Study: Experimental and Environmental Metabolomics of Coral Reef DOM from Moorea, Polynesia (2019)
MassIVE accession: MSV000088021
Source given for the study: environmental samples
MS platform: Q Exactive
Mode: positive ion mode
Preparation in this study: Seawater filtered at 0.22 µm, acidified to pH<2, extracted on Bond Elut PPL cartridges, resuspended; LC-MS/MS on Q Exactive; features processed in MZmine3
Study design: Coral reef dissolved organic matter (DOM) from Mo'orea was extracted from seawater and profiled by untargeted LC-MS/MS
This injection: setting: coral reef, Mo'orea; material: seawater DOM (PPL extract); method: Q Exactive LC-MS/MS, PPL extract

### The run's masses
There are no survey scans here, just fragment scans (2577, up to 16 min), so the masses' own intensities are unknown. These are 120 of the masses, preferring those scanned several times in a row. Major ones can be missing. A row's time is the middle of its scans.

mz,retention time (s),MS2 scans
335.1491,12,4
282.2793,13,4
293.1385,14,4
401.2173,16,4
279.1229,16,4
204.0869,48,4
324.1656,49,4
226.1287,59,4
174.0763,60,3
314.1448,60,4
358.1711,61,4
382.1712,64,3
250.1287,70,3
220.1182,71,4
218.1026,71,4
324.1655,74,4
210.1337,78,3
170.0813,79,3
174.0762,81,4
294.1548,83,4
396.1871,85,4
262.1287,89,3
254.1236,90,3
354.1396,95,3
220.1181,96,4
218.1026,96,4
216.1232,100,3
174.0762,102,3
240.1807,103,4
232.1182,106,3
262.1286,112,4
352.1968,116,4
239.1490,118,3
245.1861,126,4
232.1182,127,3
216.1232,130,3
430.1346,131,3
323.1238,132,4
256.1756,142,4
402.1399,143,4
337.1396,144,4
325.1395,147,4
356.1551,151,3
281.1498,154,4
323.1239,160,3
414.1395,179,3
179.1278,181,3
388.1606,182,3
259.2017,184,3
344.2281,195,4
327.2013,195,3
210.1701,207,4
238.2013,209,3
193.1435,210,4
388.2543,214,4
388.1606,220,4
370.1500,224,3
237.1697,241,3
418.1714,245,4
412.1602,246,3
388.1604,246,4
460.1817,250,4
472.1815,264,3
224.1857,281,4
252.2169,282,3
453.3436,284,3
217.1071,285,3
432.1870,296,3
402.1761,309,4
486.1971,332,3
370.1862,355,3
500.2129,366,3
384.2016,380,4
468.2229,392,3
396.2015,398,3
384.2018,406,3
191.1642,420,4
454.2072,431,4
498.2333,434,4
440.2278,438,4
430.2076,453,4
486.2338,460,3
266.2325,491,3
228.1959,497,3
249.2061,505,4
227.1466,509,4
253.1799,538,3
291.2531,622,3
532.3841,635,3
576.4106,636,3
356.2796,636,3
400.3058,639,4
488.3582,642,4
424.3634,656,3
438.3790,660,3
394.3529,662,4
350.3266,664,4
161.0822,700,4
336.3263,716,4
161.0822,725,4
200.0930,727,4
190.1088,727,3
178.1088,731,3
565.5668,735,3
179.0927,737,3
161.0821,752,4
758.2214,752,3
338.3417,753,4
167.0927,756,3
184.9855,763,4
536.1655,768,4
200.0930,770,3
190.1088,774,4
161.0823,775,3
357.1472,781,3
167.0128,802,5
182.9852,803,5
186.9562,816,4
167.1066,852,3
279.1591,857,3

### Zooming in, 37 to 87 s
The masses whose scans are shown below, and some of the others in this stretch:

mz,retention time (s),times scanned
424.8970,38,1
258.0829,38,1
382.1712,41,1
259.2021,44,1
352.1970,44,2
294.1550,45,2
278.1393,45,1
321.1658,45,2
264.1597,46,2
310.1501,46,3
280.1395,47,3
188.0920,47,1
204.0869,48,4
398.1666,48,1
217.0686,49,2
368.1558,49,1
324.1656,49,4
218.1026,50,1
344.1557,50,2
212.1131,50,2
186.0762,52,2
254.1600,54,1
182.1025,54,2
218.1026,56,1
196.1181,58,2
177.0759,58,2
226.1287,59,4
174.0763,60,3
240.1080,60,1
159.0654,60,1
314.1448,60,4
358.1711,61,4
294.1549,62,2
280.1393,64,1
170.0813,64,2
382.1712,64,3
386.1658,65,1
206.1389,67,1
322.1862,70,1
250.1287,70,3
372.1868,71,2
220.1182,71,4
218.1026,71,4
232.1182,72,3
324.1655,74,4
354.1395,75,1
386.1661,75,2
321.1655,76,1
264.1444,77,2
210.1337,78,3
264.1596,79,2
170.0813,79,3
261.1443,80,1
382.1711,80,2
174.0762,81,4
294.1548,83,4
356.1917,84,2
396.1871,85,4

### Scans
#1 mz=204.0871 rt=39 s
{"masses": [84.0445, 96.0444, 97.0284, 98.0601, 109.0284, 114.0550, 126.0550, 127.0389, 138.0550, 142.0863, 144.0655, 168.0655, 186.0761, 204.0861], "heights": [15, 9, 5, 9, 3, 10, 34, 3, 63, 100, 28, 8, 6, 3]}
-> Composition C8H14NO5+; not identified further. May be an in-source fragment.
Annotated peaks:
- 204.0861 C8H14NO5+ precursor
- 186.0761 C8H12NO4+
- 168.0655 C8H10NO3+
- 144.0655 C6H10NO3+
- 142.0863 C7H12NO2+
- 138.0550 C7H8NO2+
- 126.0550 C6H8NO2+
- 114.0550 C5H8NO2+
- 98.0601 C5H8NO+
- 97.0284 C5H5O2+
- 96.0444 C5H6NO+
- 84.0445 C4H6NO+

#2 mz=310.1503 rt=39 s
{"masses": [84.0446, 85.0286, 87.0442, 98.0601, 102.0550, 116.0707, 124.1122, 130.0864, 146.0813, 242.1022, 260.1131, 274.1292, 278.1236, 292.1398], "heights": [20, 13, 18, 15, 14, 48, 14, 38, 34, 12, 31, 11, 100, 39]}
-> Composition C12H24NO8+; not identified further. Likely class: Organooxygen compounds.
Annotated peaks:
- 292.1398 C12H22NO7+
- 278.1236 C11H20NO7+
- 274.1292 C12H20NO6+
- 260.1131 C11H18NO6+
- 242.1022 C11H16NO5+
- 146.0813 C6H12NO3+
- 130.0864 C6H12NO2+
- 124.1122 C8H14N+
- 116.0707 C5H10NO2+
- 102.0550 C4H8NO2+
- 98.0601 C5H8NO+
- 87.0442 C4H7O2+
- 85.0286 C4H5O2+
- 84.0446 C4H6NO+

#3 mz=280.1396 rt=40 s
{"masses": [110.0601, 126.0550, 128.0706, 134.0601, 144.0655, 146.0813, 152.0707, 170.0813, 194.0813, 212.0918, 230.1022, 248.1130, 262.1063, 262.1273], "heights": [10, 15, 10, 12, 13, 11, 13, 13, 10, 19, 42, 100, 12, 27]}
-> Likely formula C11H21NO7 ([M+H]+, ion C11H22NO7+).
Annotated peaks:
- 248.1130 C10H18NO6+
- 230.1022 C10H16NO5+
- 212.0918 C10H14NO4+
- 194.0813 C10H12NO3+
- 170.0813 C8H12NO3+
- 152.0707 C8H10NO2+
- 146.0813 C6H12NO3+
- 144.0655 C6H10NO3+
- 134.0601 C8H8NO+
- 128.0706 C6H10NO2+
- 126.0550 C6H8NO2+
- 110.0601 C6H8NO+

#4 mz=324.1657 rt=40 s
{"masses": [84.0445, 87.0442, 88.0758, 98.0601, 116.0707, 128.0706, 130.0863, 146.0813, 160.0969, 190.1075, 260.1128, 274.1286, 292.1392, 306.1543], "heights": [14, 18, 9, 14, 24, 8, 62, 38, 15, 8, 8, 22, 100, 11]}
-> Composition C13H26NO8+; not identified further. Likely class: Organooxygen compounds.
Annotated peaks:
- 306.1543 C13H24NO7+
- 292.1392 C12H22NO7+
- 274.1286 C12H20NO6+
- 260.1128 C11H18NO6+
- 190.1075 C8H16NO4+
- 160.0969 C7H14NO3+
- 146.0813 C6H12NO3+
- 130.0863 C6H12NO2+
- 128.0706 C6H10NO2+
- 116.0707 C5H10NO2+
- 98.0601 C5H8NO+
- 88.0758 C4H10NO+
- 87.0442 C4H7O2+
- 84.0445 C4H6NO+

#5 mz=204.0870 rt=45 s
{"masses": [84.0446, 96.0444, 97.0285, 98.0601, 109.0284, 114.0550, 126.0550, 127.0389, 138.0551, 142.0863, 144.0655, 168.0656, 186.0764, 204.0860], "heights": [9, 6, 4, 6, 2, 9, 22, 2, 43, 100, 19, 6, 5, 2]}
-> Composition C8H14NO5+; not identified further. Likely class: Organooxygen compounds. May be an in-source fragment.
Annotated peaks:
- 204.0860 C8H14NO5+ precursor
- 186.0764 C8H12NO4+
- 168.0656 C8H10NO3+
- 144.0655 C6H10NO3+
- 142.0863 C7H12NO2+
- 138.0551 C7H8NO2+
- 126.0550 C6H8NO2+
- 114.0550 C5H8NO2+
- 98.0601 C5H8NO+
- 96.0444 C5H6NO+
- 84.0446 C4H6NO+

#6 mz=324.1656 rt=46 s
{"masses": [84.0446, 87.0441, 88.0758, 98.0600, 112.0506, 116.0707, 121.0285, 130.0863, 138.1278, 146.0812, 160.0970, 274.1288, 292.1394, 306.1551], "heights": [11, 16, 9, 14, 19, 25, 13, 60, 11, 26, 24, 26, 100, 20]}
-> Composition C13H26NO8+; not identified further. Likely class: Organooxygen compounds.
Annotated peaks:
- 306.1551 C13H24NO7+
- 292.1394 C12H22NO7+
- 274.1288 C12H20NO6+
- 160.0970 C7H14NO3+
- 146.0812 C6H12NO3+
- 138.1278 C9H16N+
- 130.0863 C6H12NO2+
- 121.0285 C7H5O2+
- 116.0707 C5H10NO2+
- 98.0600 C5H8NO+
- 88.0758 C4H10NO+
- 87.0441 C4H7O2+
- 84.0446 C4H6NO+

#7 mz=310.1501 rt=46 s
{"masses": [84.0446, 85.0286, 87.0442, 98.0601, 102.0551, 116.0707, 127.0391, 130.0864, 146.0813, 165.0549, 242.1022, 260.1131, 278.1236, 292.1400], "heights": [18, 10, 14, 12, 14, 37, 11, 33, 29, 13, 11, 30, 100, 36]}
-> Composition C12H24NO8+; not identified further.
Annotated peaks:
- 292.1400 C12H22NO7+
- 278.1236 C11H20NO7+
- 260.1131 C11H18NO6+
- 242.1022 C11H16NO5+
- 165.0549 C9H9O3+
- 146.0813 C6H12NO3+
- 130.0864 C6H12NO2+
- 127.0391 C6H7O3+
- 116.0707 C5H10NO2+
- 102.0551 C4H8NO2+
- 98.0601 C5H8NO+
- 87.0442 C4H7O2+
- 85.0286 C4H5O2+
- 84.0446 C4H6NO+

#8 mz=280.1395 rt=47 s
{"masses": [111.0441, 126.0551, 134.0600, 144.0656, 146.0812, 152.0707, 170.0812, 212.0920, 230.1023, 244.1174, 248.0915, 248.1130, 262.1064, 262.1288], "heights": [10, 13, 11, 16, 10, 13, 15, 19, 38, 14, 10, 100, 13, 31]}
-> Likely formula C11H21NO7 ([M+H]+, ion C11H22NO7+).
Annotated peaks:
- 262.1288 C11H20NO6+
- 248.1130 C10H18NO6+
- 244.1174 C11H18NO5+
- 230.1023 C10H16NO5+
- 212.0920 C10H14NO4+
- 170.0812 C8H12NO3+
- 152.0707 C8H10NO2+
- 146.0812 C6H12NO3+
- 144.0656 C6H10NO3+
- 134.0600 C8H8NO+
- 126.0551 C6H8NO2+
- 111.0441 C6H7O2+

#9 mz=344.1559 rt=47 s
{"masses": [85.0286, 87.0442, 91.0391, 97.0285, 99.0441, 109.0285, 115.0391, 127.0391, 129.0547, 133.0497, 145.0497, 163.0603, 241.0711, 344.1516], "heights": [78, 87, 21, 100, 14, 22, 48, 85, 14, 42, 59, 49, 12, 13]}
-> Likely formula C12H22O10 ([M+NH4]+, ion C12H26NO10+). Likely class: Organooxygen compounds.
Annotated peaks:
- 344.1516 C12H26NO10+ precursor
- 241.0711 C11H13O6+
- 163.0603 C6H11O5+
- 145.0497 C6H9O4+
- 133.0497 C5H9O4+
- 129.0547 C6H9O3+
- 127.0391 C6H7O3+
- 115.0391 C5H7O3+
- 109.0285 C6H5O2+
- 99.0441 C5H7O2+
- 97.0285 C5H5O2+
- 91.0391 C3H7O3+
- 87.0442 C4H7O2+
- 85.0286 C4H5O2+

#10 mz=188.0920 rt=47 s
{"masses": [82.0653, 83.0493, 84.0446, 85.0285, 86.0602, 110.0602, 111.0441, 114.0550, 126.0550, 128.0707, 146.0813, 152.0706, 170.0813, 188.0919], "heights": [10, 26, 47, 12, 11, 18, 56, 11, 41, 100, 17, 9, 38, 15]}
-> Composition C8H14NO4+; not identified further. Likely class: Organooxygen compounds.
Annotated peaks:
- 188.0919 C8H14NO4+ precursor
- 170.0813 C8H12NO3+
- 152.0706 C8H10NO2+
- 146.0813 C6H12NO3+
- 128.0707 C6H10NO2+
- 126.0550 C6H8NO2+
- 114.0550 C5H8NO2+
- 111.0441 C6H7O2+
- 110.0602 C6H8NO+
- 86.0602 C4H8NO+
- 85.0285 C4H5O2+
- 84.0446 C4H6NO+
- 83.0493 C5H7O+
- 82.0653 C5H8N+

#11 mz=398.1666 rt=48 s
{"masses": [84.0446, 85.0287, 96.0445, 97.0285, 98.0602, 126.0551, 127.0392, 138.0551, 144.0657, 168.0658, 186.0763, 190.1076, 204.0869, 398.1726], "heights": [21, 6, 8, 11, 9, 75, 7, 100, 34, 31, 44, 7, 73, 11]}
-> [M+H]+ of C15H27NO11; a weak lead is COC1C(O)C(CO)OC(OC2C(O)C(CO)OC(O)C2NC(C)=O)C1O or something close to it. Likely class: Organooxygen compounds.
Annotated peaks:
- 204.0869 C8H14NO5+
- 190.1076 C8H16NO4+
- 186.0763 C8H12NO4+
- 168.0658 C8H10NO3+
- 144.0657 C6H10NO3+
- 138.0551 C7H8NO2+
- 127.0392 C6H7O3+
- 126.0551 C6H8NO2+
- 98.0602 C5H8NO+
- 97.0285 C5H5O2+
- 96.0445 C5H6NO+
- 85.0287 C4H5O2+
- 84.0446 C4H6NO+

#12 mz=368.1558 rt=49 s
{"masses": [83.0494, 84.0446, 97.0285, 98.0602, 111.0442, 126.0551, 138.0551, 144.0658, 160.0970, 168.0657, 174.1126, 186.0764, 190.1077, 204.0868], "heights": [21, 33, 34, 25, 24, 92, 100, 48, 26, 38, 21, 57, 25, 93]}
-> Likely formula C14H25NO10 ([M+H]+, ion C14H26NO10+).
Annotated peaks:
- 204.0868 C8H14NO5+
- 190.1077 C8H16NO4+
- 186.0764 C8H12NO4+
- 174.1126 C8H16NO3+
- 168.0657 C8H10NO3+
- 160.0970 C7H14NO3+
- 144.0658 C6H10NO3+
- 138.0551 C7H8NO2+
- 126.0551 C6H8NO2+
- 111.0442 C6H7O2+
- 98.0602 C5H8NO+
- 97.0285 C5H5O2+
- 84.0446 C4H6NO+
- 83.0494 C5H7O+

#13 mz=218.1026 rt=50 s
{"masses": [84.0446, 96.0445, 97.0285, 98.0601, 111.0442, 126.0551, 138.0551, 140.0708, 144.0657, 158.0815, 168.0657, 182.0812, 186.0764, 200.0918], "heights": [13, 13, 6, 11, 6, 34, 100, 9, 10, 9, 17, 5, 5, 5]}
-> Composition C9H16NO5+; not identified further. Likely class: Organooxygen compounds.
Annotated peaks:
- 200.0918 C9H14NO4+
- 186.0764 C8H12NO4+
- 182.0812 C9H12NO3+
- 168.0657 C8H10NO3+
- 158.0815 C7H12NO3+
- 144.0657 C6H10NO3+
- 140.0708 C7H10NO2+
- 138.0551 C7H8NO2+
- 126.0551 C6H8NO2+
- 111.0442 C6H7O2+
- 98.0601 C5H8NO+
- 97.0285 C5H5O2+
- 96.0445 C5H6NO+
- 84.0446 C4H6NO+

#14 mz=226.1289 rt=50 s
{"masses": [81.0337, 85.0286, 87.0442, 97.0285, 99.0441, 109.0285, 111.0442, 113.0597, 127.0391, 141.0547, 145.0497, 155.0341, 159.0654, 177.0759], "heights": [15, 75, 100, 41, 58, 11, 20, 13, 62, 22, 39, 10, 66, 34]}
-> Likely formula C8H16O6 ([M+NH4]+, ion C8H20NO6+).
Annotated peaks:
- 177.0759 C7H13O5+
- 159.0654 C7H11O4+
- 145.0497 C6H9O4+
- 141.0547 C7H9O3+
- 127.0391 C6H7O3+
- 113.0597 C6H9O2+
- 111.0442 C6H7O2+
- 109.0285 C6H5O2+
- 99.0441 C5H7O2+
- 97.0285 C5H5O2+
- 87.0442 C4H7O2+
- 85.0286 C4H5O2+
- 81.0337 C5H5O+

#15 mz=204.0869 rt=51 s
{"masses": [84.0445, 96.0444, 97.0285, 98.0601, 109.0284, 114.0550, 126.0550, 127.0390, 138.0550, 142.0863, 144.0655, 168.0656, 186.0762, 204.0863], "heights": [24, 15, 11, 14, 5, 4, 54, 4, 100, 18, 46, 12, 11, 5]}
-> Composition C8H14NO5+; not identified further. May be an in-source fragment.
Annotated peaks:
- 204.0863 C8H14NO5+ precursor
- 186.0762 C8H12NO4+
- 168.0656 C8H10NO3+
- 144.0655 C6H10NO3+
- 142.0863 C7H12NO2+
- 138.0550 C7H8NO2+
- 127.0390 C6H7O3+
- 126.0550 C6H8NO2+
- 109.0284 C6H5O2+
- 98.0601 C5H8NO+
- 97.0285 C5H5O2+
- 96.0444 C5H6NO+
- 84.0445 C4H6NO+

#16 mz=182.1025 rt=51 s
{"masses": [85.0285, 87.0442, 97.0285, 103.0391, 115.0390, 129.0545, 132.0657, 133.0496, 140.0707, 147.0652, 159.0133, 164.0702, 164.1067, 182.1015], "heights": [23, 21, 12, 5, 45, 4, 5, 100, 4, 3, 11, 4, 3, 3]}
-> Likely formula C6H12O5 ([M+NH4]+, ion C6H16NO5+). Likely class: Organooxygen compounds.
Annotated peaks:
- 182.1015 C6H16NO5+ precursor
- 133.0496 C5H9O4+
- 115.0390 C5H7O3+
- 103.0391 C4H7O3+
- 97.0285 C5H5O2+
- 87.0442 C4H7O2+
- 85.0285 C4H5O2+
Ranked candidates for C6H12O5 [M+NH4]+:
- Methyl alpha-arabinofuranoside, COC1OC(CO)C(O)C1O (23%)
- COC1OCC(O)C(O)C1O (21%)
- 2-(hydroxymethyl)-2-methoxyoxolane-3,4-diol, COC1(CO)OCC(O)C1O (3%)
- 4-(hydroxymethyl)-2-methoxyoxolane-3,4-diol, COC1OCC(O)(CO)C1O (in silico) (3%)
- something else (50%)

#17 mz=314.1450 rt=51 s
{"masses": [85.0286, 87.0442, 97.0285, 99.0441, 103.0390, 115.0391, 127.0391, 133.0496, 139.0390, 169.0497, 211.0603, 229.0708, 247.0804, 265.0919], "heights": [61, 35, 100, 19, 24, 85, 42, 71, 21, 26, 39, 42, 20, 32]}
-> Likely formula C11H20O9 ([M+NH4]+, ion C11H24NO9+).
Annotated peaks:
- 265.0919 C10H17O8+
- 247.0804 C10H15O7+
- 229.0708 C10H13O6+
- 211.0603 C10H11O5+
- 169.0497 C8H9O4+
- 139.0390 C7H7O3+
- 133.0496 C5H9O4+
- 127.0391 C6H7O3+
- 115.0391 C5H7O3+
- 103.0390 C4H7O3+
- 99.0441 C5H7O2+
- 97.0285 C5H5O2+
- 87.0442 C4H7O2+
- 85.0286 C4H5O2+

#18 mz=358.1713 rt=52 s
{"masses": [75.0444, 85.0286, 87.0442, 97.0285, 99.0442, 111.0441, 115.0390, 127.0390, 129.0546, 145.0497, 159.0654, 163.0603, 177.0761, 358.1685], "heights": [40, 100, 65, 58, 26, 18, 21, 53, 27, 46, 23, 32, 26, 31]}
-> Likely formula C13H24O10 ([M+NH4]+, ion C13H28NO10+). Likely class: Organooxygen compounds.
Annotated peaks:
- 358.1685 C13H28NO10+ precursor
- 177.0761 C7H13O5+
- 163.0603 C6H11O5+
- 159.0654 C7H11O4+
- 145.0497 C6H9O4+
- 129.0546 C6H9O3+
- 127.0390 C6H7O3+
- 115.0390 C5H7O3+
- 111.0441 C6H7O2+
- 99.0442 C5H7O2+
- 97.0285 C5H5O2+
- 87.0442 C4H7O2+
- 85.0286 C4H5O2+
- 75.0444 C3H7O2+

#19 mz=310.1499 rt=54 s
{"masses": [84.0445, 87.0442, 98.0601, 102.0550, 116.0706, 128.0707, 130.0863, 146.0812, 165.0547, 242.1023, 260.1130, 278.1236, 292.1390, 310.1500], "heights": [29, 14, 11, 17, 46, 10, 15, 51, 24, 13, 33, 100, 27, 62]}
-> Composition C12H24NO8+; not identified further. Likely class: Organooxygen compounds.
Annotated peaks:
- 310.1500 C12H24NO8+ precursor
- 292.1390 C12H22NO7+
- 278.1236 C11H20NO7+
- 260.1130 C11H18NO6+
- 242.1023 C11H16NO5+
- 165.0547 C9H9O3+
- 146.0812 C6H12NO3+
- 130.0863 C6H12NO2+
- 128.0707 C6H10NO2+
- 116.0706 C5H10NO2+
- 102.0550 C4H8NO2+
- 98.0601 C5H8NO+
- 87.0442 C4H7O2+
- 84.0445 C4H6NO+

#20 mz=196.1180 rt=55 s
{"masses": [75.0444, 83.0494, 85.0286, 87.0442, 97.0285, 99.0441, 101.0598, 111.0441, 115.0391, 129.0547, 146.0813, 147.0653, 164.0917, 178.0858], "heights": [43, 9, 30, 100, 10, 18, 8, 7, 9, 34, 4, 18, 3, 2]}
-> Composition C7H18NO5+; not identified further. Likely class: Organooxygen compounds.
Annotated peaks:
- 147.0653 C6H11O4+
- 129.0547 C6H9O3+
- 115.0391 C5H7O3+
- 111.0441 C6H7O2+
- 101.0598 C5H9O2+
- 99.0441 C5H7O2+
- 97.0285 C5H5O2+
- 87.0442 C4H7O2+
- 85.0286 C4H5O2+
- 83.0494 C5H7O+
- 75.0444 C3H7O2+

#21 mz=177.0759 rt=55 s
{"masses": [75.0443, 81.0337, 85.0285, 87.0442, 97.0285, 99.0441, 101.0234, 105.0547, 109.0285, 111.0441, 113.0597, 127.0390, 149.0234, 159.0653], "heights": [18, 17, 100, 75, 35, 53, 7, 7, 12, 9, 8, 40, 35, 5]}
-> Composition C7H13O5+; not identified further. May be an in-source fragment.
Annotated peaks:
- 159.0653 C7H11O4+
- 127.0390 C6H7O3+
- 113.0597 C6H9O2+
- 111.0441 C6H7O2+
- 109.0285 C6H5O2+
- 105.0547 C4H9O3+
- 101.0234 C4H5O3+
- 99.0441 C5H7O2+
- 97.0285 C5H5O2+
- 87.0442 C4H7O2+
- 85.0285 C4H5O2+
- 81.0337 C5H5O+
- 75.0443 C3H7O2+

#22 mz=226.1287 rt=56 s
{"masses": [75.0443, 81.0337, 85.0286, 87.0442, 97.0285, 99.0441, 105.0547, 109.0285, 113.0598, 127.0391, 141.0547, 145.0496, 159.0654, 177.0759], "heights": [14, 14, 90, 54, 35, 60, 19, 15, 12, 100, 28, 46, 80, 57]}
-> Likely formula C8H16O6 ([M+NH4]+, ion C8H20NO6+).
Annotated peaks:
- 177.0759 C7H13O5+
- 159.0654 C7H11O4+
- 145.0496 C6H9O4+
- 141.0547 C7H9O3+
- 127.0391 C6H7O3+
- 113.0598 C6H9O2+
- 109.0285 C6H5O2+
- 105.0547 C4H9O3+
- 99.0441 C5H7O2+
- 97.0285 C5H5O2+
- 87.0442 C4H7O2+
- 85.0286 C4H5O2+
- 81.0337 C5H5O+
- 75.0443 C3H7O2+

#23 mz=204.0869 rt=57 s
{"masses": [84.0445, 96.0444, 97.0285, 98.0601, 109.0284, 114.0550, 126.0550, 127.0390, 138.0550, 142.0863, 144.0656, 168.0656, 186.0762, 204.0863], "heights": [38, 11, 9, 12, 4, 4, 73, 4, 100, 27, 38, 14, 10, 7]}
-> Composition C8H14NO5+; not identified further. Likely class: Organooxygen compounds. May be an in-source fragment.
Annotated peaks:
- 204.0863 C8H14NO5+ precursor
- 186.0762 C8H12NO4+
- 168.0656 C8H10NO3+
- 144.0656 C6H10NO3+
- 142.0863 C7H12NO2+
- 138.0550 C7H8NO2+
- 127.0390 C6H7O3+
- 126.0550 C6H8NO2+
- 114.0550 C5H8NO2+
- 109.0284 C6H5O2+
- 98.0601 C5H8NO+
- 97.0285 C5H5O2+
- 96.0444 C5H6NO+
- 84.0445 C4H6NO+

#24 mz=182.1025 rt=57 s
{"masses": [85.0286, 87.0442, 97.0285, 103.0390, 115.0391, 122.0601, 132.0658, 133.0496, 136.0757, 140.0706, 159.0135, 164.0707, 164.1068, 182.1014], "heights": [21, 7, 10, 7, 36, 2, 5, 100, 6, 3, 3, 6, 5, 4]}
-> Likely formula C6H12O5 ([M+NH4]+, ion C6H16NO5+). Likely class: Organooxygen compounds.
Annotated peaks:
- 182.1014 C6H16NO5+ precursor
- 133.0496 C5H9O4+
- 115.0391 C5H7O3+
- 103.0390 C4H7O3+
- 97.0285 C5H5O2+
- 87.0442 C4H7O2+
- 85.0286 C4H5O2+
Ranked candidates for C6H12O5 [M+NH4]+:
- Methyl alpha-arabinofuranoside, COC1OC(CO)C(O)C1O (23%)
- COC1OCC(O)C(O)C1O (21%)
- 2-(hydroxymethyl)-2-methoxyoxolane-3,4-diol, COC1(CO)OCC(O)C1O (3%)
- 4-(hydroxymethyl)-2-methoxyoxolane-3,4-diol, COC1OCC(O)(CO)C1O (in silico) (3%)
- something else (50%)

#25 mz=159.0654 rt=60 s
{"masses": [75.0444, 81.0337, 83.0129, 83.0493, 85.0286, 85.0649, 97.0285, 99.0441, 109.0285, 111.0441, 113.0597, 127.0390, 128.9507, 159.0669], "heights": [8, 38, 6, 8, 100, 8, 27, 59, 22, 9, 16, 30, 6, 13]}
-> Composition C7H11O4+; not identified further. May be an in-source fragment.
Annotated peaks:
- 159.0669 C7H11O4+ precursor
- 127.0390 C6H7O3+
- 113.0597 C6H9O2+
- 111.0441 C6H7O2+
- 109.0285 C6H5O2+
- 99.0441 C5H7O2+
- 97.0285 C5H5O2+
- 85.0649 C5H9O+
- 85.0286 C4H5O2+
- 83.0493 C5H7O+
- 83.0129 C4H3O2+
- 81.0337 C5H5O+
- 75.0444 C3H7O2+

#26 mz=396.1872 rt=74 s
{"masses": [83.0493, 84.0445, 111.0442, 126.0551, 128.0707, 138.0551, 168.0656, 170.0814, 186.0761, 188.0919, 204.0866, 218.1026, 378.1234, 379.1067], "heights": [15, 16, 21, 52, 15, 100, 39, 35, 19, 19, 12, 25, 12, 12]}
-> [M+H]+ of C16H29NO10; a weak lead is COC1OC(C)C(OC2OC(CO)C(O)C(OC)C2NC(C)=O)C(O)C1O or something close to it. Likely class: Organooxygen compounds.
Annotated peaks:
- 218.1026 C9H16NO5+
- 204.0866 C8H14NO5+
- 188.0919 C8H14NO4+
- 186.0761 C8H12NO4+
- 170.0814 C8H12NO3+
- 168.0656 C8H10NO3+
- 138.0551 C7H8NO2+
- 128.0707 C6H10NO2+
- 126.0551 C6H8NO2+
- 111.0442 C6H7O2+
- 84.0445 C4H6NO+
- 83.0493 C5H7O+

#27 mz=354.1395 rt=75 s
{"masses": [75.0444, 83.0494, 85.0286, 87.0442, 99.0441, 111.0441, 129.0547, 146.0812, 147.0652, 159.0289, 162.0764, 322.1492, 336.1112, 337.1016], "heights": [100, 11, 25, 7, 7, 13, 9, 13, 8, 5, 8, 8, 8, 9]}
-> Likely formula C13H20O10 ([M+NH4]+, ion C13H24NO10+).
Annotated peaks:
- 162.0764 C6H12NO4+
- 159.0289 C6H7O5+
- 147.0652 C6H11O4+
- 129.0547 C6H9O3+
- 111.0441 C6H7O2+
- 99.0441 C5H7O2+
- 87.0442 C4H7O2+
- 85.0286 C4H5O2+
- 83.0494 C5H7O+
- 75.0444 C3H7O2+

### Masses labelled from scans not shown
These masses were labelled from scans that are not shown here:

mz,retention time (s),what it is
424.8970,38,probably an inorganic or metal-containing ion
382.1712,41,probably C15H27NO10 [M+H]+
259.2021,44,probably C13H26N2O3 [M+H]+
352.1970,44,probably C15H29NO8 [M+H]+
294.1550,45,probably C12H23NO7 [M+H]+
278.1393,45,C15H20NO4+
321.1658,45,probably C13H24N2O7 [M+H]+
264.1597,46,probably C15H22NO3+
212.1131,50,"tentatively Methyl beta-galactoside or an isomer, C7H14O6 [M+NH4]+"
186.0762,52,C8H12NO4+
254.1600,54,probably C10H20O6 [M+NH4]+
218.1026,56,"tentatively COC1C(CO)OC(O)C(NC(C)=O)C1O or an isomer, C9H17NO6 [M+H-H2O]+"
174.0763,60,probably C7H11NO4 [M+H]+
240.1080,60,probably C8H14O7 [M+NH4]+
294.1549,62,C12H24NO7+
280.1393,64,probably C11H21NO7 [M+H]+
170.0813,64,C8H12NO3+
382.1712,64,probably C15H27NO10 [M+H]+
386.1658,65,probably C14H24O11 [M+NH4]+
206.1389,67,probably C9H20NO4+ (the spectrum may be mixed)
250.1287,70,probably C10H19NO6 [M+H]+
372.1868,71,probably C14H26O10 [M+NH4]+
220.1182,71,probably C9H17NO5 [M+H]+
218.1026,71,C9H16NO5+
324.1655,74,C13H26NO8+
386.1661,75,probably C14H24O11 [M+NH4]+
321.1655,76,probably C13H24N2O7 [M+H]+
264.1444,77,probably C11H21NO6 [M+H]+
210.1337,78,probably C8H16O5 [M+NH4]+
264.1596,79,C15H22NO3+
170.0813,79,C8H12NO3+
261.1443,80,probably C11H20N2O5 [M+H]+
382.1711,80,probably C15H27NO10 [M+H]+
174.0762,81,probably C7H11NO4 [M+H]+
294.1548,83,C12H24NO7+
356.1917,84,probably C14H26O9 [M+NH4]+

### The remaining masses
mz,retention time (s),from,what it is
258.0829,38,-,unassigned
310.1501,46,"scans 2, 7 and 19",C12H24NO8+
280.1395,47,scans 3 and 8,probably C11H21NO7 [M+H]+
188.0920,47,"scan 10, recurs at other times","C8H14NO4+ (perhaps background, or a peak's tail)"
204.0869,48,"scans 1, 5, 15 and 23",C8H14NO5+
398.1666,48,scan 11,"tentatively COC1C(O)C(CO)OC(OC2C(O)C(CO)OC(O)C2NC(C)=O)C1O or an isomer, C15H27NO11 [M+H]+"
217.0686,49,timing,probably [M+Na]+ of the molecule that gives 212.1131 (tentatively Methyl beta-galactoside or an isomer)
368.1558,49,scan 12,probably C14H25NO10 [M+H]+
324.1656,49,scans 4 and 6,C13H26NO8+
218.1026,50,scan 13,C9H16NO5+
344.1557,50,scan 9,probably C12H22O10 [M+NH4]+
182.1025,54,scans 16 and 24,probably C6H12O5 [M+NH4]+
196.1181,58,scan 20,C7H18NO5+
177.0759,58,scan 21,C7H13O5+
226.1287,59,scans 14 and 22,probably C8H16O6 [M+NH4]+
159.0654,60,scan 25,C7H11O4+
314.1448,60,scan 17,probably C11H20O9 [M+NH4]+
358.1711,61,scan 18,probably C13H24O10 [M+NH4]+
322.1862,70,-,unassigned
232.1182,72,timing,probably [M+H-H2O]+ of the molecule that gives 250.1287 (C10H19NO6)
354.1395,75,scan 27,probably C13H20O10 [M+NH4]+
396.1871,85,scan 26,"tentatively COC1OC(C)C(OC2OC(CO)C(O)C(OC)C2NC(C)=O)C(O)C1O or an isomer, C16H29NO10 [M+H]+"

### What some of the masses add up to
- At 50 s, 2 masses probably come from one molecule, tentatively Methyl beta-galactoside or an isomer (C7H14O6): 212.1131 [M+NH4]+ and 217.0686 [M+Na]+.
- At 70 s, 2 masses probably come from one molecule, C10H19NO6: 250.1287 [M+H]+ and 232.1182 [M+H-H2O]+.